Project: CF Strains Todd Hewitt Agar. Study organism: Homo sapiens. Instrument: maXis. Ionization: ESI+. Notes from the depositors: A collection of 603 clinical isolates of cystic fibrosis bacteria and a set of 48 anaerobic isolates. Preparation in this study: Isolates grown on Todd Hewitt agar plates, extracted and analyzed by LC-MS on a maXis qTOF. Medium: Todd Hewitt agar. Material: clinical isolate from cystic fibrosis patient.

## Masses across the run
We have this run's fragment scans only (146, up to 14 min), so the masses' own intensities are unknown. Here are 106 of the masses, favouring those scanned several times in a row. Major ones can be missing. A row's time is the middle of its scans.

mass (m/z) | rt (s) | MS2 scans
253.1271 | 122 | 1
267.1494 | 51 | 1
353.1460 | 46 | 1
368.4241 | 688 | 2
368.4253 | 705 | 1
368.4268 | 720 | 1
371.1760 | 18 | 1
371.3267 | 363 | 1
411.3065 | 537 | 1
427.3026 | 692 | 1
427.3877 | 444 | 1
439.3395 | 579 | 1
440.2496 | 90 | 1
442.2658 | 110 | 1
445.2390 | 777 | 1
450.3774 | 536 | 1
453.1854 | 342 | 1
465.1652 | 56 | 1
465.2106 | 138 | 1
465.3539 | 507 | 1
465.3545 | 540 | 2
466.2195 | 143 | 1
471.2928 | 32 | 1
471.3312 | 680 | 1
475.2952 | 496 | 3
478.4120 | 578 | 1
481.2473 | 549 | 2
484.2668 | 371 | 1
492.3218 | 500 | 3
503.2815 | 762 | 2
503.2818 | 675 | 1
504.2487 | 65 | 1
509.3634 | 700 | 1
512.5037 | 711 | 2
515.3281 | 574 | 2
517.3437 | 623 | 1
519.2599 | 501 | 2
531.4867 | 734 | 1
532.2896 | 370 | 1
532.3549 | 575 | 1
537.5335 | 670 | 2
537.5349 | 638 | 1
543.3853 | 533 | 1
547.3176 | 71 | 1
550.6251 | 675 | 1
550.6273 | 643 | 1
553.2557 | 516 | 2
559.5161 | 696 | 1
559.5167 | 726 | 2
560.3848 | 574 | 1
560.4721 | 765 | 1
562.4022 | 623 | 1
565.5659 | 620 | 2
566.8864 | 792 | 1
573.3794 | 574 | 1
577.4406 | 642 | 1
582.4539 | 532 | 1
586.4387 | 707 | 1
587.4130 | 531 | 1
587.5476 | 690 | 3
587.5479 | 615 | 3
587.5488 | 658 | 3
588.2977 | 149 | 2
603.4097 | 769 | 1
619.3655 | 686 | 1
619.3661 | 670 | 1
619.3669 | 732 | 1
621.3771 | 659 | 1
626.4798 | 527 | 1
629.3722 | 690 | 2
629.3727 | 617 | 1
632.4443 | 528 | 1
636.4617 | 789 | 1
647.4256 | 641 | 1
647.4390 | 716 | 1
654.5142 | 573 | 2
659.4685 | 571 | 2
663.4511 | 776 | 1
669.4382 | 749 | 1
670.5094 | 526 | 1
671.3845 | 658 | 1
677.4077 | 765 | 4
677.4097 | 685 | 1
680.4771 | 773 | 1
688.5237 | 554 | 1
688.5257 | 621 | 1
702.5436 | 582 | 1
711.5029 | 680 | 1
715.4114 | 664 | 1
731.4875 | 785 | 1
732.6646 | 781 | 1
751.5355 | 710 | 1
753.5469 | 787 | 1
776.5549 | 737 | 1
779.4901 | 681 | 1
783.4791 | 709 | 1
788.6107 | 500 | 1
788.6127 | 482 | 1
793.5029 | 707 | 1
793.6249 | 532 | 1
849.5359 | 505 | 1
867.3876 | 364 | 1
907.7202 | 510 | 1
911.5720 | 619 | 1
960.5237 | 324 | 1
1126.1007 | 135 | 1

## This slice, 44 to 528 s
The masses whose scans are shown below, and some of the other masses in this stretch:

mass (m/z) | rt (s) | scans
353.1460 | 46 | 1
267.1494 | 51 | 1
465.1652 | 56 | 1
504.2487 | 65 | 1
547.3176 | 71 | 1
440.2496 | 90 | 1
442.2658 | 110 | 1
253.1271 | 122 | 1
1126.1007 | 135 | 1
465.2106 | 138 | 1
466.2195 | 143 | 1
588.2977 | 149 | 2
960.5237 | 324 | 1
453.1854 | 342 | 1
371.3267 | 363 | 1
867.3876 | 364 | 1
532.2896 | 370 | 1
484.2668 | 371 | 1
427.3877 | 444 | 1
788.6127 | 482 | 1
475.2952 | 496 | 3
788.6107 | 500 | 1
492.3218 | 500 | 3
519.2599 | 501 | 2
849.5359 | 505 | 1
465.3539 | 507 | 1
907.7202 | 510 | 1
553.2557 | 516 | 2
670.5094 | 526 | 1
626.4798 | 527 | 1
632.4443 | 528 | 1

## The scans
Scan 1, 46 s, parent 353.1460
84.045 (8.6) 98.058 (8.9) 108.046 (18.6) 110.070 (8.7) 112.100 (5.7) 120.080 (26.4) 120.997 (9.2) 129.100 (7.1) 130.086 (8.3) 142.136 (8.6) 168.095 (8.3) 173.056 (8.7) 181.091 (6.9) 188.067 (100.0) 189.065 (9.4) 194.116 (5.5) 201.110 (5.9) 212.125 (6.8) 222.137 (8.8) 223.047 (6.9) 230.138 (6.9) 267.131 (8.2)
Best ion formula, uncertain: C18H22N2NaO4+. This ion alone may not settle the call.
Peak assignments: 84.045: C4H6NO+; 98.058: C3H9NNaO+; 120.080: C8H10N+; 130.086: C6H12NO2+; 188.067: C9H11NNaO2+; 189.065: C10H9N2O2+; 223.047: C11H8N2NaO2+

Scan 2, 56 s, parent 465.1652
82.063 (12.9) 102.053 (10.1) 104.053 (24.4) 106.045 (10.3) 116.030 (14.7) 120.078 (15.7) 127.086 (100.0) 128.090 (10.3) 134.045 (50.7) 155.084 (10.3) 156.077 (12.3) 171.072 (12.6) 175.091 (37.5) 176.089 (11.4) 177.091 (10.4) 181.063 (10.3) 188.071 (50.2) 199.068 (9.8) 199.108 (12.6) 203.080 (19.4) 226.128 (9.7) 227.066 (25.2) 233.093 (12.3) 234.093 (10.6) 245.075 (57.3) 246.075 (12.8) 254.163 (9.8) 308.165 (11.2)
Likely formula C17H28N4O9S ([M+H]+, ion C17H29N4O9S+).
Peak assignments: 104.053: C4H10NS+; 127.086: C6H11N2O+; 134.045: C4H8NO4+; 155.084: C12H11+; 175.091: C7H15N2OS+; 177.091: C11H13O2+; 188.071: C11H10NO2+; 199.108: C9H15N2O3+; 203.080: C11H11N2O2+; 226.128: C8H20NO6+; 227.066: C9H11N2O5+; 233.093: C12H13N2O3+; 234.093: C13H16NOS+; 254.163: C16H20N3+
Chance of each structure for C17H28N4O9S [M+H]+: CSCCC(NC(=O)C(C)N)C(=O)NC(CCC(=O)O)C(=O)NC(CC(=O)O)C(=O)O (in silico): 0.22; other: 0.78

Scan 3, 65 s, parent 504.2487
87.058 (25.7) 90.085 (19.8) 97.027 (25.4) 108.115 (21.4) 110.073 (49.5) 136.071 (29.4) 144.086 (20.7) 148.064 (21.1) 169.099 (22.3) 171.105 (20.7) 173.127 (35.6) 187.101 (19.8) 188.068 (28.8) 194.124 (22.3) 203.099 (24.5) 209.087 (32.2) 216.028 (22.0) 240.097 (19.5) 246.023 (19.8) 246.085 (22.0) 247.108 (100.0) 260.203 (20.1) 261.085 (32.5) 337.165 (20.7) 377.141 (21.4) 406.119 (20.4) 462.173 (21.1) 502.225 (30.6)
No confident formula. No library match.

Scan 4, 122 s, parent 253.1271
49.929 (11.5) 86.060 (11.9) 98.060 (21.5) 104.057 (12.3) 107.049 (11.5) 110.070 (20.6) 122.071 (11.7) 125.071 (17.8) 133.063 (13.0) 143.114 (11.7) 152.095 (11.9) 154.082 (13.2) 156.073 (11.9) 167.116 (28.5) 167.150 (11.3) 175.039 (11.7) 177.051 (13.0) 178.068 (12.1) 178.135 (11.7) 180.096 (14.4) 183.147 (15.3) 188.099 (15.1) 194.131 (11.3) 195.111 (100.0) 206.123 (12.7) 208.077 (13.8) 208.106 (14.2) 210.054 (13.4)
Mass differences fit CH3NO to 208.106. Small ions: 86.060 C4H8NO+. No confident formula. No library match.

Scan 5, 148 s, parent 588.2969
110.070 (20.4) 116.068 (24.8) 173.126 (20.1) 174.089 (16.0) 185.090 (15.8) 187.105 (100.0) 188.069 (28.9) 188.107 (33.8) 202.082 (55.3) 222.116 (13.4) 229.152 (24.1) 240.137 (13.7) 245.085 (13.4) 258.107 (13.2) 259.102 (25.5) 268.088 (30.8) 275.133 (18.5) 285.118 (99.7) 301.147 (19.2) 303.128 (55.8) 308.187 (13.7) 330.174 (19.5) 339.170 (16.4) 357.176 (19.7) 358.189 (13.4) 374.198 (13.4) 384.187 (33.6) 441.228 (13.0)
Best ion formula, uncertain: C24H42N7O10+. This scan alone may not settle the call.
Peak assignments: 110.070: C5H8N3+; 240.137: C16H18NO+; 268.088: C6H14N5O7+; 358.189: C11H28N5O8+; 441.228: C15H33N6O9+

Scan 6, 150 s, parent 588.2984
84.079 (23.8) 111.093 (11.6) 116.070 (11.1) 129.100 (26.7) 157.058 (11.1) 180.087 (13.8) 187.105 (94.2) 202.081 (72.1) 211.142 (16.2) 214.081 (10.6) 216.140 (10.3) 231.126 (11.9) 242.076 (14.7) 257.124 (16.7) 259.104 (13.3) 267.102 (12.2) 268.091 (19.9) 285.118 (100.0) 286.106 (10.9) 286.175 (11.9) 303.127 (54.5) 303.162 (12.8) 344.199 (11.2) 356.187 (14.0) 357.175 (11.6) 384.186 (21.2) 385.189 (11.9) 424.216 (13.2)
Likely formula C24H41N7O10 ([M+H]+, ion C24H42N7O10+). This scan alone may not settle the call.
Peak assignments: 116.070: C5H10NO2+; 202.081: C7H12N3O4+; 303.162: C7H23N6O7+; 344.199: C12H30N3O8+; 385.189: C13H29N4O9+

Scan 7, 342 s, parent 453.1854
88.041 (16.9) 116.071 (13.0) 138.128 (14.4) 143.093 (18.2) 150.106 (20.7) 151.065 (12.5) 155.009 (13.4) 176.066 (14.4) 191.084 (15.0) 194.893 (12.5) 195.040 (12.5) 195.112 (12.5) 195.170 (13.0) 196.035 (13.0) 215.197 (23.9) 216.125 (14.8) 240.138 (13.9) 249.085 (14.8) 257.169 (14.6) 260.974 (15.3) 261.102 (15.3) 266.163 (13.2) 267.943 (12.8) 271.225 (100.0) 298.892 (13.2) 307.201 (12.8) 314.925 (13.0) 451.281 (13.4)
Small ions: 138.128 C9H16N+, 116.071 C5H10NO2+. No confident formula. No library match.

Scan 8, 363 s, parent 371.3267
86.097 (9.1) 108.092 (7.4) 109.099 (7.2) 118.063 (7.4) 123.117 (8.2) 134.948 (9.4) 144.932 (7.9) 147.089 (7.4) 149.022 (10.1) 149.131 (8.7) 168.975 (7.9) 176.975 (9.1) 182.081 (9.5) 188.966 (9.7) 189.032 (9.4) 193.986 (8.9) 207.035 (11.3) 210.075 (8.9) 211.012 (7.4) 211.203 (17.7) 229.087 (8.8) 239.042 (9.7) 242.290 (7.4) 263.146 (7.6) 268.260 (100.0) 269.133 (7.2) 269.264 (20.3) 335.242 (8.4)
Ion formula C21H43N2O3+; adduct and structure open. Some main peaks are unassigned, so the spectrum may be mixed.

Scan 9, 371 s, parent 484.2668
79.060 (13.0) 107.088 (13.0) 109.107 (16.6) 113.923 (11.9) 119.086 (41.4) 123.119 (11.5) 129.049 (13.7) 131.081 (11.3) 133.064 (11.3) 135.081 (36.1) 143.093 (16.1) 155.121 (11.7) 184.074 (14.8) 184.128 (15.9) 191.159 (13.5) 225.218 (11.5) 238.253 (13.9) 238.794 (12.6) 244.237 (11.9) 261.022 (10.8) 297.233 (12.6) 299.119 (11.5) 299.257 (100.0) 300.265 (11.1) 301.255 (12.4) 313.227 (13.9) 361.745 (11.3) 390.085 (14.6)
Small ions: 135.081 C9H11O+, 119.086 C9H11+. No confident formula. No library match.

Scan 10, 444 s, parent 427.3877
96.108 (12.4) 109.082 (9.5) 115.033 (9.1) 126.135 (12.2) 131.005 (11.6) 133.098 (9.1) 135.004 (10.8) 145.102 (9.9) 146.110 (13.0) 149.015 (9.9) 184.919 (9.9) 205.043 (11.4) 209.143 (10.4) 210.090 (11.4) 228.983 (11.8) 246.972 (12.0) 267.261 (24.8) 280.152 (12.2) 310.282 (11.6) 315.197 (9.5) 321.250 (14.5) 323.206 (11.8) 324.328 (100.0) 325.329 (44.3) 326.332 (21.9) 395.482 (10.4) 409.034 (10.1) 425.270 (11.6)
Ion formula C25H51N2O3+; adduct and structure open. This scan alone may not settle the call. Some main peaks are unassigned, so the spectrum may be mixed.

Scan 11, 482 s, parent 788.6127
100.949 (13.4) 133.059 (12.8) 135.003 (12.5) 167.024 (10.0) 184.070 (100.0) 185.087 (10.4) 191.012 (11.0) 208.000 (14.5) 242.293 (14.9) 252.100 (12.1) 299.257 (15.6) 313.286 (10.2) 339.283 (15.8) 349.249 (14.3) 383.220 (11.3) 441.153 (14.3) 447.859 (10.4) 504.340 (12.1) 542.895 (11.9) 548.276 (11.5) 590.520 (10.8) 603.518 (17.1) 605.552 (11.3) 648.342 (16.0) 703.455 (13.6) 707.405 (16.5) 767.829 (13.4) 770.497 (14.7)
Best ion formula, uncertain: C44H87NO8P+.

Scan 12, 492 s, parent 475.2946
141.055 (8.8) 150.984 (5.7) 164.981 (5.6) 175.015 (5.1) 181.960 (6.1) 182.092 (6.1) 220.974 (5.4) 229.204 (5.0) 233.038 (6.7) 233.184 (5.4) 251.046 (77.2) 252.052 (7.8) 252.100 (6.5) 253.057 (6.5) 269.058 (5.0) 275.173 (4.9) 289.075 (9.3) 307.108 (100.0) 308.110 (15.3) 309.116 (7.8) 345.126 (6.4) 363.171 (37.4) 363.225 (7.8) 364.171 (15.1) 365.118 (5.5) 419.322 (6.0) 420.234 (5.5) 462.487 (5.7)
Likely formula C28H43O4P ([M+H]+, ion C28H44O4P+). This scan alone may not settle the call.
Peak assignments: 175.015: C6H8O4P+; 251.046: C12H12O4P+; 307.108: C16H20O4P+; 363.171: C20H28O4P+
Chance of each structure for C28H43O4P [M+H]+: CC(C)(C)CC(C)(C)c1ccc(OP(=O)(O)Oc2ccc(C(C)(C)CC(C)(C)C)cc2)cc1: 0.15; bis(4-tert-butylphenyl) 2-ethylhexyl phosphate, CCCCC(CC)COP(=O)(Oc1ccc(C(C)(C)C)cc1)Oc1ccc(C(C)(C)C)cc1: 0.11; bis(2,4-ditert-butylphenyl) hydrogen phosphate, CC(C)(C)c1ccc(OP(=O)(O)Oc2ccc(C(C)(C)C)cc2C(C)(C)C)c(C(C)(C)C)c1: 0.04; bis(4-octylphenyl) hydrogen phosphate, CCCCCCCCc1ccc(OP(=O)(O)Oc2ccc(CCCCCCCC)cc2)cc1: 0.03; other: 0.67

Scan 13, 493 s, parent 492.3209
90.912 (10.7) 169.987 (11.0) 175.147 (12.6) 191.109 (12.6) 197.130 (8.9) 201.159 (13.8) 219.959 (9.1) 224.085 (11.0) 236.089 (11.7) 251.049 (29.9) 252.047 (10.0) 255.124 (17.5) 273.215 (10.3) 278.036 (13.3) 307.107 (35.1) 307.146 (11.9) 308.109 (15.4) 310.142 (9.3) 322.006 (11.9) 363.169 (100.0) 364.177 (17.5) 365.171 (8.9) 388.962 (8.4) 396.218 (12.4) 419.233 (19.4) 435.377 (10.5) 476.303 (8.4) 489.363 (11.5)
Comes out with scan 12, and together they fit one molecule, C28H43O4P, as [M+H]+ there and [M+NH4]+ here. Going by this scan only: Best ion formula, uncertain: C30H42N3O3+.
Peak assignments: 175.147: C13H19+; 197.130: C15H17+; 201.159: C10H21N2O2+; 273.215: C14H29N2O3+; 307.107: C18H15N2O3+; 310.142: C19H20NO3+; 363.169: C22H23N2O3+; 419.233: C26H31N2O3+ (C4H11N lost)

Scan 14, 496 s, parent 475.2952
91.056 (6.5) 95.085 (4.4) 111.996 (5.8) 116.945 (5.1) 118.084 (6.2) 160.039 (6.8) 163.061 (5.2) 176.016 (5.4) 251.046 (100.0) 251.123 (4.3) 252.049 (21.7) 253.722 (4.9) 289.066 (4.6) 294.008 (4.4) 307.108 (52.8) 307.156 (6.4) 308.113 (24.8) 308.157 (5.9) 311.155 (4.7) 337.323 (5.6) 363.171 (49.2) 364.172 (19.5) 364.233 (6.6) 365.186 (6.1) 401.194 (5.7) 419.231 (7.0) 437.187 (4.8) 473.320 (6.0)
Best ion formula, uncertain: C28H44O4P+. This scan alone may not settle the call.
Peak assignments: 95.085: C7H11+; 251.046: C12H12O4P+; 307.108: C16H20O4P+; 363.171: C20H28O4P+; 365.186: C20H30O4P+; 419.231: C24H36O4P+ (C4H8 lost)
Chance of each structure for C28H43O4P [M+H]+: CC(C)(C)CC(C)(C)c1ccc(OP(=O)(O)Oc2ccc(C(C)(C)CC(C)(C)C)cc2)cc1: 0.15; bis(2,4-ditert-butylphenyl) hydrogen phosphate, CC(C)(C)c1ccc(OP(=O)(O)Oc2ccc(C(C)(C)C)cc2C(C)(C)C)c(C(C)(C)C)c1: 0.04; other: 0.81

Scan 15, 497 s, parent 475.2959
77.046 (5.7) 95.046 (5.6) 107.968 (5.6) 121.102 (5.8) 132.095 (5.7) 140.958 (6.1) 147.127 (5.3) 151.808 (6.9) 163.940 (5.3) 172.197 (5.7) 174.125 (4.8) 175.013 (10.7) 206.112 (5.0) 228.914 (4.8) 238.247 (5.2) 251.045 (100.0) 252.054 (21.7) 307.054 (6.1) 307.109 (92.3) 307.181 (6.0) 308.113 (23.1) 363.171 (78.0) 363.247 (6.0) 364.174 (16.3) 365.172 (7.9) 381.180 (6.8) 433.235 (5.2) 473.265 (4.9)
Likely formula C28H43O4P ([M+H]+, ion C28H44O4P+). This scan alone may not settle the call.
Peak assignments: 251.045: C12H12O4P+; 307.109: C16H20O4P+; 363.171: C20H28O4P+
Chance of each structure for C28H43O4P [M+H]+: CC(C)(C)CC(C)(C)c1ccc(OP(=O)(O)Oc2ccc(C(C)(C)CC(C)(C)C)cc2)cc1: 0.15; bis(4-tert-butylphenyl) 2-ethylhexyl phosphate, CCCCC(CC)COP(=O)(Oc1ccc(C(C)(C)C)cc1)Oc1ccc(C(C)(C)C)cc1: 0.12; bis(2,4-ditert-butylphenyl) hydrogen phosphate, CC(C)(C)c1ccc(OP(=O)(O)Oc2ccc(C(C)(C)C)cc2C(C)(C)C)c(C(C)(C)C)c1: 0.05; bis(4-octylphenyl) hydrogen phosphate, CCCCCCCCc1ccc(OP(=O)(O)Oc2ccc(CCCCCCCC)cc2)cc1: 0.04; other: 0.64

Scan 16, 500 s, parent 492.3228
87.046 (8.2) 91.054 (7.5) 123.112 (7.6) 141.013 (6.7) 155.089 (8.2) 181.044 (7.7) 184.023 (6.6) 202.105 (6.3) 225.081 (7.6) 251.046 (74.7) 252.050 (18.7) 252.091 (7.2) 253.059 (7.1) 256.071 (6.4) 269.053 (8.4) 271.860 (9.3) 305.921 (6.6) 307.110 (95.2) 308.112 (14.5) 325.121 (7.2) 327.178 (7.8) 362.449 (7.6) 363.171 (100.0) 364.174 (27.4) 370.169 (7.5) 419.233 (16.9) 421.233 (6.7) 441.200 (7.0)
Comes out with scan 12, and the two masses fit one molecule, C28H43O4P, as [M+H]+ there and [M+NH4]+ here. The ion is then C28H47NO4P+.
Peak assignments: 91.054: C7H7+; 251.046: C12H12O4P+; 256.071: C11H15NO4P+; 307.110: C16H20O4P+; 363.171: C20H28O4P+; 419.233: C24H36O4P+ (C4H11N lost)

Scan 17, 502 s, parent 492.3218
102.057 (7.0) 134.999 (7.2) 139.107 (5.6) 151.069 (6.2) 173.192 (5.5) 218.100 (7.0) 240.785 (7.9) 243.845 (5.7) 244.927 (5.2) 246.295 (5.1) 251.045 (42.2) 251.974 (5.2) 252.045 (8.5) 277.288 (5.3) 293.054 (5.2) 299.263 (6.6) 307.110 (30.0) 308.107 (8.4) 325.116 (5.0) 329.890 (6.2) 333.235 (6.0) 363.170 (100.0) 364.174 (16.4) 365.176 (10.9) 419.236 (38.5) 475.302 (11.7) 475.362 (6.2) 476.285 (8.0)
Appears at about the same time as scan 12, and the two masses fit one molecule, C28H43O4P, as [M+H]+ there and [M+NH4]+ here. From this scan alone: Best ion formula, uncertain: C30H42N3O3+.
Peak assignments: 277.288: C20H37+; 363.170: C22H23N2O3+; 476.285: C29H38N3O3+ (CH4 lost)

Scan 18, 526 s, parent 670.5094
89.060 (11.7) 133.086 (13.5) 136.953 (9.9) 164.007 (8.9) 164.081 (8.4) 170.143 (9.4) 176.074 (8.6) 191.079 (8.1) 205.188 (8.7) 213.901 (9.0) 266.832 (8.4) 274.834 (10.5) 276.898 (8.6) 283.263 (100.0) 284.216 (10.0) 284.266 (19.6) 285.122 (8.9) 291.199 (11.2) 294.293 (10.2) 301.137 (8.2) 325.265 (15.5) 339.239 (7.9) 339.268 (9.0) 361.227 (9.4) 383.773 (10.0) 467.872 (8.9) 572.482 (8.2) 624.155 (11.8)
Best ion formula, uncertain: C34H72NO11+. This spectrum alone may not be enough to confirm it.
Peak assignments: 89.060: C4H9O2+; 133.086: C6H13O3+; 283.263: C18H35O2+; 339.268: C24H35O+; 572.482: C33H66NO6+
Chance of each structure for C34H68O11 [M+NH4]+: C=COCCOCCOCCOCCOCCOCCOCCOCCOCCOCCOCCCCCCCCCCCC: 0.12; other: 0.88

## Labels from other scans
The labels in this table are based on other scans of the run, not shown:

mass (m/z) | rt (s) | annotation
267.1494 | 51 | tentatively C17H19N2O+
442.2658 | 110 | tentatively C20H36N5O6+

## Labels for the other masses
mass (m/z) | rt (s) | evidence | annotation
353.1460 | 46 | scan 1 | tentatively C18H22N2NaO4+
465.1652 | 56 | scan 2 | probably C17H28N4O9S [M+H]+
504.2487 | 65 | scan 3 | unassigned
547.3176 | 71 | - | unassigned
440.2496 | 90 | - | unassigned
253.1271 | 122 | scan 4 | unassigned
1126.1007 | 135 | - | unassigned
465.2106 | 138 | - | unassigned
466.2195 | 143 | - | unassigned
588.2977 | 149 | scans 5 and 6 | probably C24H41N7O10 [M+H]+
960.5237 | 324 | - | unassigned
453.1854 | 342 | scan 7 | unassigned
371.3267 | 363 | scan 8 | probably C21H43N2O3+ (the spectrum may be mixed)
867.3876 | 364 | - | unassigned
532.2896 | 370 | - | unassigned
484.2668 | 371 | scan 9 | unassigned
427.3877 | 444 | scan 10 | probably C25H51N2O3+ (the spectrum may be mixed)
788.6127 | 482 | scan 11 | tentatively C44H87NO8P+
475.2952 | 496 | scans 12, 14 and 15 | probably C28H43O4P [M+H]+
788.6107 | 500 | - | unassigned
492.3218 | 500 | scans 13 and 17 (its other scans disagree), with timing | tentatively C30H42N3O3+, though it may just be [M+NH4]+ of the molecule that gives 475.2952 (C28H43O4P)
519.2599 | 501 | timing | probably [M+2Na-H]+ of the molecule that gives 475.2952 (C28H43O4P)
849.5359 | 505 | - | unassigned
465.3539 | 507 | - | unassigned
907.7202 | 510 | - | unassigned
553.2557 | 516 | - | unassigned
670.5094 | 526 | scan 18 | tentatively C34H72NO11+
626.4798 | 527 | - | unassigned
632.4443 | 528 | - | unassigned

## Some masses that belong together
- At 496 s, 2 masses probably come from one molecule, C28H43O4P: 475.2952 [M+H]+ and 519.2599 [M+2Na-H]+.